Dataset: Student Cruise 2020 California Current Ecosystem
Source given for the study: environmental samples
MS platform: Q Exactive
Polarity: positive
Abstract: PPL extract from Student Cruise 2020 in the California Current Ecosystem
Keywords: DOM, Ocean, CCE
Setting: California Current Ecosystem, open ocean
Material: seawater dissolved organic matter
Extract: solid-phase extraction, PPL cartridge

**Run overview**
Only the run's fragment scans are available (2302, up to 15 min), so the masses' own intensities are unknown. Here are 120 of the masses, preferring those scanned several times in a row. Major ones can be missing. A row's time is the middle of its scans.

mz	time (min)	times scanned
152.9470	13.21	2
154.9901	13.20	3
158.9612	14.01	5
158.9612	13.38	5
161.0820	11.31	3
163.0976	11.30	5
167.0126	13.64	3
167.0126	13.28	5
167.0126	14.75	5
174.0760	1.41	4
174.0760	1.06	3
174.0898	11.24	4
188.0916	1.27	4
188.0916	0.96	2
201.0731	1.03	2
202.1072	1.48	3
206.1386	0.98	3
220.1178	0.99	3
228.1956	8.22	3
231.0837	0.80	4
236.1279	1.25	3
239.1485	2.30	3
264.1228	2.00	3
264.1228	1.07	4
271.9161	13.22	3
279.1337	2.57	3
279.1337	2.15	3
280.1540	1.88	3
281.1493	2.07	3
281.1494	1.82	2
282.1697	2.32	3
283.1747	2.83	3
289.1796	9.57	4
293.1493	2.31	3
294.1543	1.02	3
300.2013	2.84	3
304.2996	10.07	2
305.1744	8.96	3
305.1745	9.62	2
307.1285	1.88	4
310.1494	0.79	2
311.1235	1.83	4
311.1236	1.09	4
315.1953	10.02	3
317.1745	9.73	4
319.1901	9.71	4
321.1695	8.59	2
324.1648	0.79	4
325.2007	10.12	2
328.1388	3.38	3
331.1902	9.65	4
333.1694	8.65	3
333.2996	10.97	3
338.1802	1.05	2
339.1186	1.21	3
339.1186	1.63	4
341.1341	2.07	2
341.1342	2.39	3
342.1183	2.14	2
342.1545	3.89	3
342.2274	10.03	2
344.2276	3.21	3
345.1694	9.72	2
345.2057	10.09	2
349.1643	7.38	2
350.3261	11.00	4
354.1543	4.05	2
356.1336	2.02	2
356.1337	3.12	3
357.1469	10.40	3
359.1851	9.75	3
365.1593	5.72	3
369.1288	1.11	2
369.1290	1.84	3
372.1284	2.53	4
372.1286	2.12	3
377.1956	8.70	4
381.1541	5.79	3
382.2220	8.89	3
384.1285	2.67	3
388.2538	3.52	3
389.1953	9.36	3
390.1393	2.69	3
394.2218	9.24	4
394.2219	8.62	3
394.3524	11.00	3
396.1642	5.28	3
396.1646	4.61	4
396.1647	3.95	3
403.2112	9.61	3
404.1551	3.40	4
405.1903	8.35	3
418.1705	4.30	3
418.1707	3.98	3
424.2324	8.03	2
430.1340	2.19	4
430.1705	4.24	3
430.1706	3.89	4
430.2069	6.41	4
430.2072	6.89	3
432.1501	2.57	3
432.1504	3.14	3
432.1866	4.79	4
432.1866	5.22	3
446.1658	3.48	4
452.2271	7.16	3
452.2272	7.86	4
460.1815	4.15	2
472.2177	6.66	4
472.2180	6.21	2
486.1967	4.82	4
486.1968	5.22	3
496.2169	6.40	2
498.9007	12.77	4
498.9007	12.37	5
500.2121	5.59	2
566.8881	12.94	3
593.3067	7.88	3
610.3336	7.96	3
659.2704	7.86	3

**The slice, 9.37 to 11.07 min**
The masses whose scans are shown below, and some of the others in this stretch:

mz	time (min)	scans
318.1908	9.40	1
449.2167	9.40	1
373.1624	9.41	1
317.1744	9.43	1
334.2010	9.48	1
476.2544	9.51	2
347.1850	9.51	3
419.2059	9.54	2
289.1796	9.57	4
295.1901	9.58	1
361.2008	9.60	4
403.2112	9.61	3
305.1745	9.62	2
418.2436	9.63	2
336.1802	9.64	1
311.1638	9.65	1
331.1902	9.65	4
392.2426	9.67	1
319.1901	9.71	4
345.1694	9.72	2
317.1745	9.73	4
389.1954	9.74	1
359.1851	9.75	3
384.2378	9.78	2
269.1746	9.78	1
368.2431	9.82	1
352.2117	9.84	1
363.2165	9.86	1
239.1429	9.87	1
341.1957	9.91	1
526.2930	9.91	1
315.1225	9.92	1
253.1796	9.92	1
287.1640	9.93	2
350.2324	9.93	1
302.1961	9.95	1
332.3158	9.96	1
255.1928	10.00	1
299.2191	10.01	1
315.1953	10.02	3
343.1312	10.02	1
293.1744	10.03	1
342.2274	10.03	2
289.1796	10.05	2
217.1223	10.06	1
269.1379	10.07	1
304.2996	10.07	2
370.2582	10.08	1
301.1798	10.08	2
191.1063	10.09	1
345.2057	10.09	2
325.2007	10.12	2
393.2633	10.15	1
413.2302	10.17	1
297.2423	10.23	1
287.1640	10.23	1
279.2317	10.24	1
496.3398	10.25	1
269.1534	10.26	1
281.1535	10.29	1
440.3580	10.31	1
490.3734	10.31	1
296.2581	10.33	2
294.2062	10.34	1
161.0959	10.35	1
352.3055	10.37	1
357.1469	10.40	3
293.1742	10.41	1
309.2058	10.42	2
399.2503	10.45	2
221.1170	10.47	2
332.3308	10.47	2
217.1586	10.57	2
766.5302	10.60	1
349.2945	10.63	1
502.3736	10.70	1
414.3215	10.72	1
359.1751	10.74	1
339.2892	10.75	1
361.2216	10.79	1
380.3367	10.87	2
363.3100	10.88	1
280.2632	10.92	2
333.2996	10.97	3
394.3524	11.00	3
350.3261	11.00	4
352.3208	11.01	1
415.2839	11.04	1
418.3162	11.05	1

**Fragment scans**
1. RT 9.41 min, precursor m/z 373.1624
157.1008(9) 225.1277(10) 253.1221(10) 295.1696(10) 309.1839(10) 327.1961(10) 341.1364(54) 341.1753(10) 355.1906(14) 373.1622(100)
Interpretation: Ion formula probably C19H26NaO6+. This ion alone may not settle the call.

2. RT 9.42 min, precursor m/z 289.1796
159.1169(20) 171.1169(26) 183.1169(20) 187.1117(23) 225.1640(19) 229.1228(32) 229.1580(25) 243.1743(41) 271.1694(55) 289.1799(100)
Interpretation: Peaks explained: 271.1694 C18H23O2+, 243.1743 C17H23O+. Ion formula C18H25O3+; adduct and structure open.

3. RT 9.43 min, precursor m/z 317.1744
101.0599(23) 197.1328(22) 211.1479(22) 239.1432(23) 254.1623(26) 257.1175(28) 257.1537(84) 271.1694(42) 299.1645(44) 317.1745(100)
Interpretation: Fragments: 299.1645 C19H23O3+, 271.1694 C18H23O2+, 257.1537 C17H21O2+. Ion formula C19H25O4+; adduct and structure open.

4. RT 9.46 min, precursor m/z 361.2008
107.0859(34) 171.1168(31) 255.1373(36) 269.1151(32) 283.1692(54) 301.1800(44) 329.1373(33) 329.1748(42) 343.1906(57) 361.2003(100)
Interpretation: Assigned ions: 343.1906 C21H27O4+, 329.1748 C20H25O4+, 301.1800 C19H25O3+, 283.1692 C19H23O2+. Ion formula C21H29O5+; adduct and structure open.

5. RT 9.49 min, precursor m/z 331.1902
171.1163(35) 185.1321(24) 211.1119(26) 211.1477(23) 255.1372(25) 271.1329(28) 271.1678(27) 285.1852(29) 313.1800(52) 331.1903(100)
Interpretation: Assigned product ions: 313.1800 C20H25O3+, 285.1852 C19H25O2+. Ion formula C20H27O4+; adduct and structure open.

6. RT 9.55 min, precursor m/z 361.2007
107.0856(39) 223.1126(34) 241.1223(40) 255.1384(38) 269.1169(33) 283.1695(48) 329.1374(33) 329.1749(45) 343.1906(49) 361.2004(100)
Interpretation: Assigned ions: 343.1906 C21H27O4+, 283.1695 C19H23O2+. Ion formula C21H29O5+; adduct and structure open.

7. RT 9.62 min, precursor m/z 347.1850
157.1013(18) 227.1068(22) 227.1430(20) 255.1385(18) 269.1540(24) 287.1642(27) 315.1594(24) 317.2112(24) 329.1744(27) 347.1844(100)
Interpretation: Ion formula C20H27O5+; adduct and structure open.
Possible structures for C20H26O5 [M+H]+ (probability):
  15% gibberellin A4 methyl ester, C=C1CC23CC1CCC2C12CCC(O)C(C)(C(=O)O1)C2C3C(=O)OC
  3% C=C1CC23CC1(O)CCC2C12C=COC(O1)C(C)(C)C2C3C(=O)OC
  82% none of these

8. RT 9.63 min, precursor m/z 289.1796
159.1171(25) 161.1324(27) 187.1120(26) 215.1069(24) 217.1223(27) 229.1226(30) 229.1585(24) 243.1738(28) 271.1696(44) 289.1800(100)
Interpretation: Assigned product ions: 271.1696 C18H23O2+, 229.1226 C15H17O2+. Ion formula C18H25O3+; adduct and structure open.

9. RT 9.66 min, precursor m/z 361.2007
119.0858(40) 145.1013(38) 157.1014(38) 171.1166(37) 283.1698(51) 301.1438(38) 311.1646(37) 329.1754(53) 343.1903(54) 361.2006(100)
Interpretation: Assigned product ions: 343.1903 C21H27O4+, 329.1754 C20H25O4+, 283.1698 C19H23O2+. Ion formula C21H29O5+; adduct and structure open.

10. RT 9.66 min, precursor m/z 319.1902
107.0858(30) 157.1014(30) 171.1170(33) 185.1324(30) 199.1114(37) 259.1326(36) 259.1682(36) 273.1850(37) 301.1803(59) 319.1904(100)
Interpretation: Peaks explained: 301.1803 C19H25O3+, 273.1850 C18H25O2+, 199.1114 C14H15O+, 171.1170 C13H15+. Ion formula C19H27O4+; adduct and structure open.

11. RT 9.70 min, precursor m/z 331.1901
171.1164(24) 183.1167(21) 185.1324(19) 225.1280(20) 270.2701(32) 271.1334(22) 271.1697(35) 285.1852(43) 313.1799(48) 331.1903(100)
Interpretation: Fragments: 313.1799 C20H25O3+, 285.1852 C19H25O2+, 271.1697 C18H23O2+, 171.1164 C13H15+. Ion formula C20H27O4+; adduct and structure open.

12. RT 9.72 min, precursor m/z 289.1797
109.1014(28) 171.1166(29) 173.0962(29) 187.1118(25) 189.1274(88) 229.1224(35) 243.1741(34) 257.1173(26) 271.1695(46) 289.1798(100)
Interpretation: Fragments: 271.1695 C18H23O2+, 229.1224 C15H17O2+, 189.1274 C13H17O+, 171.1166 C13H15+. Ion formula C18H25O3+; adduct and structure open.

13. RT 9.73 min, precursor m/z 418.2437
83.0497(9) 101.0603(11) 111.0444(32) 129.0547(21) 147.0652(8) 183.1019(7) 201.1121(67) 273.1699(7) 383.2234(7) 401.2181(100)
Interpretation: Fragments: 401.2181 C20H33O8+, 201.1121 C10H17O4+. Ion formula C20H36NO8+; adduct and structure open.

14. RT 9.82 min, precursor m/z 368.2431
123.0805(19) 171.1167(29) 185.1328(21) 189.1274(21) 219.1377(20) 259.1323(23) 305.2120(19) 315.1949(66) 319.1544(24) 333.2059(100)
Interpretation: Peaks explained: 189.1274 C13H17O+, 185.1328 C14H17+, 171.1167 C13H15+. Likely formula C20H30O5 ([M+NH4]+, ion C20H34NO5+).

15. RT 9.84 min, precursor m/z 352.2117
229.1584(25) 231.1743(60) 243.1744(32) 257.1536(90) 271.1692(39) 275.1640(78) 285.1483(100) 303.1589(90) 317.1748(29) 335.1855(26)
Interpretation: Assigned product ions: 271.1692 C18H23O2+, 257.1536 C17H21O2+, 243.1744 C17H23O+, 231.1743 C16H23O+. Likely formula C19H26O5 ([M+NH4]+, ion C19H30NO5+).

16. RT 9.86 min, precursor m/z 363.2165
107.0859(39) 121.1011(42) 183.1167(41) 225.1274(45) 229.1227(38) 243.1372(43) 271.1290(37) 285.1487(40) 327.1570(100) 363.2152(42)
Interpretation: Assigned ions: 285.1487 C18H21O3+, 229.1227 C15H17O2+, 183.1167 C14H15+, 121.1011 C9H13+, 107.0859 C8H11+. Ion formula probably C21H31O5+.

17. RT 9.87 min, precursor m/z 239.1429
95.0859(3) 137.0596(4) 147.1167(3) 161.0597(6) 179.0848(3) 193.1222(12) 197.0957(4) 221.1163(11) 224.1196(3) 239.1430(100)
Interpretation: Ion formula C17H19O+; adduct and structure open. May be an in-source fragment.

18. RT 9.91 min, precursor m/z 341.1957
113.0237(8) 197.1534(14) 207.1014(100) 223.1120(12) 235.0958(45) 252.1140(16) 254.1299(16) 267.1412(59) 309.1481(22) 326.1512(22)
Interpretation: Ion formula probably C18H29O6+. This scan alone may not settle the call.

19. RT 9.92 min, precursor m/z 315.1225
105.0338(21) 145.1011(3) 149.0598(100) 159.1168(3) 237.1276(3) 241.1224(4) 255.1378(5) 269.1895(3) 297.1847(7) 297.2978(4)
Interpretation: Assigned product ions: 241.1224 C16H17O2+, 149.0598 C9H9O2+, 105.0338 C7H5O+. [M+H]+ of C18H18O5; probably Diethylene glycol dibenzoate, O=C(OCCOCCOC(=O)c1ccccc1)c1ccccc1 or a near isomer.
Possible structures for C18H18O5 [M+H]+ (probability):
  30% Diethylene glycol dibenzoate, O=C(OCCOCCOC(=O)c1ccccc1)c1ccccc1
  70% none of these

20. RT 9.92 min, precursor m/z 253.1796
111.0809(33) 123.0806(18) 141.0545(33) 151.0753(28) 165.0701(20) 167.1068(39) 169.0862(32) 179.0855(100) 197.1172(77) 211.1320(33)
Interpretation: Peaks explained: 197.1172 C11H17O3+, 167.1068 C10H15O2+, 141.0545 C7H9O3+, 111.0809 C7H11O+. Likely formula C15H24O3 ([M+H]+, ion C15H25O3+).

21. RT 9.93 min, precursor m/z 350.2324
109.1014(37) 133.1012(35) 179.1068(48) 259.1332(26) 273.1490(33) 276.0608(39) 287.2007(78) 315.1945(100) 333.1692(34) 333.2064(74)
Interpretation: Peaks explained: 333.2064 C20H29O4+, 287.2007 C19H27O2+, 179.1068 C11H15O2+. Likely formula C20H28O4 ([M+NH4]+, ion C20H32NO4+).

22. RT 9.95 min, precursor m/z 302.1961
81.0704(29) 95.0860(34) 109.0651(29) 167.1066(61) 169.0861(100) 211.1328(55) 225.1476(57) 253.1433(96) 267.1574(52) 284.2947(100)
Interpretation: Assigned ions: 253.1433 C14H21O4+, 169.0861 C9H13O3+, 167.1066 C10H15O2+. Ion formula C15H28NO5+; adduct and structure open.

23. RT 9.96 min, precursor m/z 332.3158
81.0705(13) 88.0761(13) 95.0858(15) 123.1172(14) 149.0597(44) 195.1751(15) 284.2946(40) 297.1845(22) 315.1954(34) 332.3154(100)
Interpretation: Ion formula C19H42NO3+; adduct and structure open. This scan alone may not settle the call.

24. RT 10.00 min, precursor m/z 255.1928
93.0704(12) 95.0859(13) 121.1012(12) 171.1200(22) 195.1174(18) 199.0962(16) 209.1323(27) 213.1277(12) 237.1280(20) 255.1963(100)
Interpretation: Fragments: 121.1012 C9H13+, 95.0859 C7H11+, 93.0704 C7H9+. Ion formula probably C15H27O3+.

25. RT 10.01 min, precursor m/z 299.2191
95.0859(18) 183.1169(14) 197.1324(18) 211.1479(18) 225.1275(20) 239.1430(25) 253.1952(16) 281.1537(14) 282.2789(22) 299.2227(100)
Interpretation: Low-mass fragments fit 95.0859 C7H11+.

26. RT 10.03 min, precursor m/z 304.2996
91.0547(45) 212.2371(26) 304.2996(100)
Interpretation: Assigned ions: 212.2371 C14H30N+, 91.0547 C7H7+. Benzododecinium, CCCCCCCCCCCC[N+](C)(C)Cc1ccccc1 or a close isomer (C21H38N, [M]+). Class: Benzene and substituted derivatives.

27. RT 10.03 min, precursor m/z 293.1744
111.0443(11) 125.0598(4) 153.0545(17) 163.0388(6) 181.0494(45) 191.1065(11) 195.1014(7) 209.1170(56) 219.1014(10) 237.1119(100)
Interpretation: Assigned ions: 209.1170 C12H17O3+, 181.0494 C9H9O4+. Likely formula C17H24O4 ([M+H]+, ion C17H25O4+).

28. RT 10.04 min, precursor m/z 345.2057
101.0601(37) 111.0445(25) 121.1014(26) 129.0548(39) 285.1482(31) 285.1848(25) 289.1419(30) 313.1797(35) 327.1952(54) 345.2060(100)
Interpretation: Peaks explained: 129.0548 C6H9O3+, 101.0601 C5H9O2+. Ion formula C21H29O4+; adduct and structure open.

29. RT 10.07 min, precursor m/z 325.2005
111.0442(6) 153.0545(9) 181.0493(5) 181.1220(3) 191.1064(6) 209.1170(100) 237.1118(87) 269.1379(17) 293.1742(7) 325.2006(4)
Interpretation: Peaks explained: 209.1170 C12H17O3+, 191.1064 C12H15O2+, 153.0545 C8H9O3+. Likely formula C18H28O5 ([M+H]+, ion C18H29O5+).

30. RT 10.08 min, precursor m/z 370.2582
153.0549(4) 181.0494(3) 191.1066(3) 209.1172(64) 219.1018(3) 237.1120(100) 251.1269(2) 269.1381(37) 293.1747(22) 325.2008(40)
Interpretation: Fragments: 293.1747 C17H25O4+, 209.1172 C12H17O3+. Ion formula probably C20H36NO5+.

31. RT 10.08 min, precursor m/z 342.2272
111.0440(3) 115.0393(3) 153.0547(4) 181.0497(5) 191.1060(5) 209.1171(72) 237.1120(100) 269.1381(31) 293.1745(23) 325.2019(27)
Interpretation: Peaks explained: 325.2019 C18H29O5+, 209.1171 C12H17O3+, 181.0497 C9H9O4+, 153.0547 C8H9O3+. Likely formula C18H28O5 ([M+NH4]+, ion C18H32NO5+).

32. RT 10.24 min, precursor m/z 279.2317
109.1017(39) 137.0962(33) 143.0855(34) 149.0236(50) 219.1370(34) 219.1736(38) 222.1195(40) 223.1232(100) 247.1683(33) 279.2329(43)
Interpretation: Fragments: 143.0855 C11H11+, 137.0962 C9H13O+, 109.1017 C8H13+. Ion formula C18H31O2+; adduct and structure open.

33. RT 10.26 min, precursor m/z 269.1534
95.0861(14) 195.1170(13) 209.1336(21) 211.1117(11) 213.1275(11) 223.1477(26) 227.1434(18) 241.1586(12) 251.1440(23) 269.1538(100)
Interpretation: Assigned ions: 251.1440 C18H19O+, 209.1336 C16H17+. Ion formula C18H21O2+; adduct and structure open.

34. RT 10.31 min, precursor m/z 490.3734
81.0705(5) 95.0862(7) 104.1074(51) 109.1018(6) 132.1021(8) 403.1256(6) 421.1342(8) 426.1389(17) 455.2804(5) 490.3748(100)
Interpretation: Assigned ions: 132.1021 C6H14NO2+, 109.1018 C8H13+, 104.1074 C5H14NO+, 95.0862 C7H11+. Tentatively LDGCC 16:0, CCCCCCCCCCCCCCCC(=O)OCC(O)COC(OCC[N+](C)(C)C)C(=O)[O-] or a related isomer (C26H51NO7, [M+H]+).

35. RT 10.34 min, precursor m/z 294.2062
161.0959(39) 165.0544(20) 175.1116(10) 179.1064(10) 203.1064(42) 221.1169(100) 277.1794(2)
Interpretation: Fragments: 179.1064 C11H15O2+, 175.1116 C12H15O+, 165.0544 C9H9O3+, 161.0959 C11H13O+. Ion formula C17H28NO3+; adduct and structure open.

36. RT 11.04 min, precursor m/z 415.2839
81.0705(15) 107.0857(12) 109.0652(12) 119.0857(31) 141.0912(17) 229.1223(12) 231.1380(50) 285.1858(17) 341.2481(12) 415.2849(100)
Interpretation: Fragment formulas: 285.1858 C19H25O2+, 231.1380 C15H19O2+, 119.0857 C9H11+. Ion formula probably C26H39O4+.

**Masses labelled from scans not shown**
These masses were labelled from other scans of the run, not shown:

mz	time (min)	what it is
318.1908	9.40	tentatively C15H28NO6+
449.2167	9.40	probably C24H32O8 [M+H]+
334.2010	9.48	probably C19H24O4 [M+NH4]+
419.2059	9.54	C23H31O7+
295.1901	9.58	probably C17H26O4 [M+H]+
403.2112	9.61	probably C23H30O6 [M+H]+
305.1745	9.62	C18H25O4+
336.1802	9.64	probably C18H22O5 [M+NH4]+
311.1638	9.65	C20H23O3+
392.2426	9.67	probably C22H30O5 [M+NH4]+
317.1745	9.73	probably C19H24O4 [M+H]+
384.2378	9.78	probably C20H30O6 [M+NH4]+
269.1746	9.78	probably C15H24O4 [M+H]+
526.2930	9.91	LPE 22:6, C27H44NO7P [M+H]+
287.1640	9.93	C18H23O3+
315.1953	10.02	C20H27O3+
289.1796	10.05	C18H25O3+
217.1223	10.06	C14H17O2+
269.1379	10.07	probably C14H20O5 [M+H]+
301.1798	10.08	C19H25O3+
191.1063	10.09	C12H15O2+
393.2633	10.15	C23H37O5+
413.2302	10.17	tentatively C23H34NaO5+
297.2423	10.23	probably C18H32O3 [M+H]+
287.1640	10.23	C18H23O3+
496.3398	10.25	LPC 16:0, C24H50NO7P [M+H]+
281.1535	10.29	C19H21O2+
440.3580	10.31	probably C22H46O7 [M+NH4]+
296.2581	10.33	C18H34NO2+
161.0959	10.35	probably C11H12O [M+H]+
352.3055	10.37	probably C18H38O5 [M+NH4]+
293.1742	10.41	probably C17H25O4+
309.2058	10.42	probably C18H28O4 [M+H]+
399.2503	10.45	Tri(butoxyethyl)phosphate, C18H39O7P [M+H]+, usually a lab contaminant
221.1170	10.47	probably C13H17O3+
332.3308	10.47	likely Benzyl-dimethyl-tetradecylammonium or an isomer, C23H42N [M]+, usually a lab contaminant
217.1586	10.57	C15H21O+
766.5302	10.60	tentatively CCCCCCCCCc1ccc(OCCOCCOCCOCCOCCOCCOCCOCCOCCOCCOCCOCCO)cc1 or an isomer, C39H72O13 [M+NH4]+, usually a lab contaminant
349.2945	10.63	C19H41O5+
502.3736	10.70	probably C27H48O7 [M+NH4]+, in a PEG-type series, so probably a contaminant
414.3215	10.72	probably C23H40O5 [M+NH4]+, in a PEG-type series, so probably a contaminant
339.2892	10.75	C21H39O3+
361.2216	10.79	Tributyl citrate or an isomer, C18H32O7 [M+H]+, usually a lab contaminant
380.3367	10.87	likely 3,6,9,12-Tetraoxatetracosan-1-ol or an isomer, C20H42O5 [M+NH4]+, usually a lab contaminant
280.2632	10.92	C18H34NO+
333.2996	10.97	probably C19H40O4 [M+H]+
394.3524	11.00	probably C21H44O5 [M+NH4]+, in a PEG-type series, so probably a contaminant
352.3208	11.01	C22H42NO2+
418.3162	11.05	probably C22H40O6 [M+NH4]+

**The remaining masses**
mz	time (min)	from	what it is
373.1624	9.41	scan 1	tentatively C19H26NaO6+
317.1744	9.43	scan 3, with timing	probably [M+H]+ of the molecule that gives 334.2010 (C19H24O4)
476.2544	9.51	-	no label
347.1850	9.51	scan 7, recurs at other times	C20H27O5+ (perhaps background, or a peak's tail)
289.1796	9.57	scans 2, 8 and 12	C18H25O3+
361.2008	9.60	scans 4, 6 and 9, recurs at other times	C21H29O5+ (perhaps background, or a peak's tail)
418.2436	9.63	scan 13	C20H36NO8+
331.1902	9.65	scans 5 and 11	C20H27O4+
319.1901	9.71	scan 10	C19H27O4+
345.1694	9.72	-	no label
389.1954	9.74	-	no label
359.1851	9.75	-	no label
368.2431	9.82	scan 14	probably C20H30O5 [M+NH4]+
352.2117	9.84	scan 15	probably C19H26O5 [M+NH4]+
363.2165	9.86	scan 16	tentatively C21H31O5+
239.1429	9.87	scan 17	probably C17H19O+
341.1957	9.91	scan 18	tentatively C18H29O6+
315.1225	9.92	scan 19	likely Diethylene glycol dibenzoate or an isomer, C18H18O5 [M+H]+, usually a lab contaminant
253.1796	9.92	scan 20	probably C15H24O3 [M+H]+
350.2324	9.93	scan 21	probably C20H28O4 [M+NH4]+
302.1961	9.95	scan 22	C15H28NO5+
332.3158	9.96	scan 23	probably C19H42NO3+
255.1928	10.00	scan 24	tentatively C15H27O3+
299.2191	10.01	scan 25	no label
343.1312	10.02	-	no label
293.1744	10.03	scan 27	probably C17H24O4 [M+H]+
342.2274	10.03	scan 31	probably C18H28O5 [M+NH4]+
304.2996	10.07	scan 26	Benzododecinium or an isomer, C21H38N [M]+, usually a lab contaminant
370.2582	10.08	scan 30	tentatively C20H36NO5+
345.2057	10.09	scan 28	C21H29O4+
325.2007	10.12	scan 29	probably C18H28O5 [M+H]+
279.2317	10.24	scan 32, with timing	probably [M+H-H2O]+ of the molecule that gives 297.2423 (C18H32O3)
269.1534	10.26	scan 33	C18H21O2+
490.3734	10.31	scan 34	tentatively LDGCC 16:0 or an isomer, C26H51NO7 [M+H]+
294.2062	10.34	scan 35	probably C17H28NO3+
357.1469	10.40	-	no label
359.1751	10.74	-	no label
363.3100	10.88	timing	probably [M+H]+ of the molecule that gives 380.3367 (likely 3,6,9,12-Tetraoxatetracosan-1-ol or an isomer), usually a lab contaminant
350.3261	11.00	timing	probably [M+NH4]+ of the molecule that gives 333.2996 (C19H40O4)
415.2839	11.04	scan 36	tentatively C26H39O4+

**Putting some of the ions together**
- At 9.48 min, 2 masses probably come from one molecule, C19H24O4: 334.2010 [M+NH4]+ and 317.1744 [M+H]+.
- At 10.23 min, 2 masses probably come from one molecule, C18H32O3: 297.2423 [M+H]+ and 279.2317 [M+H-H2O]+.
- At 10.87 min, 2 masses probably come from one molecule, likely 3,6,9,12-Tetraoxatetracosan-1-ol or an isomer (C20H42O5), usually a lab contaminant: 380.3367 [M+NH4]+ and 363.3100 [M+H]+.
- At 10.97 min, 2 masses probably come from one molecule, C19H40O4: 333.2996 [M+H]+ and 350.3261 [M+NH4]+.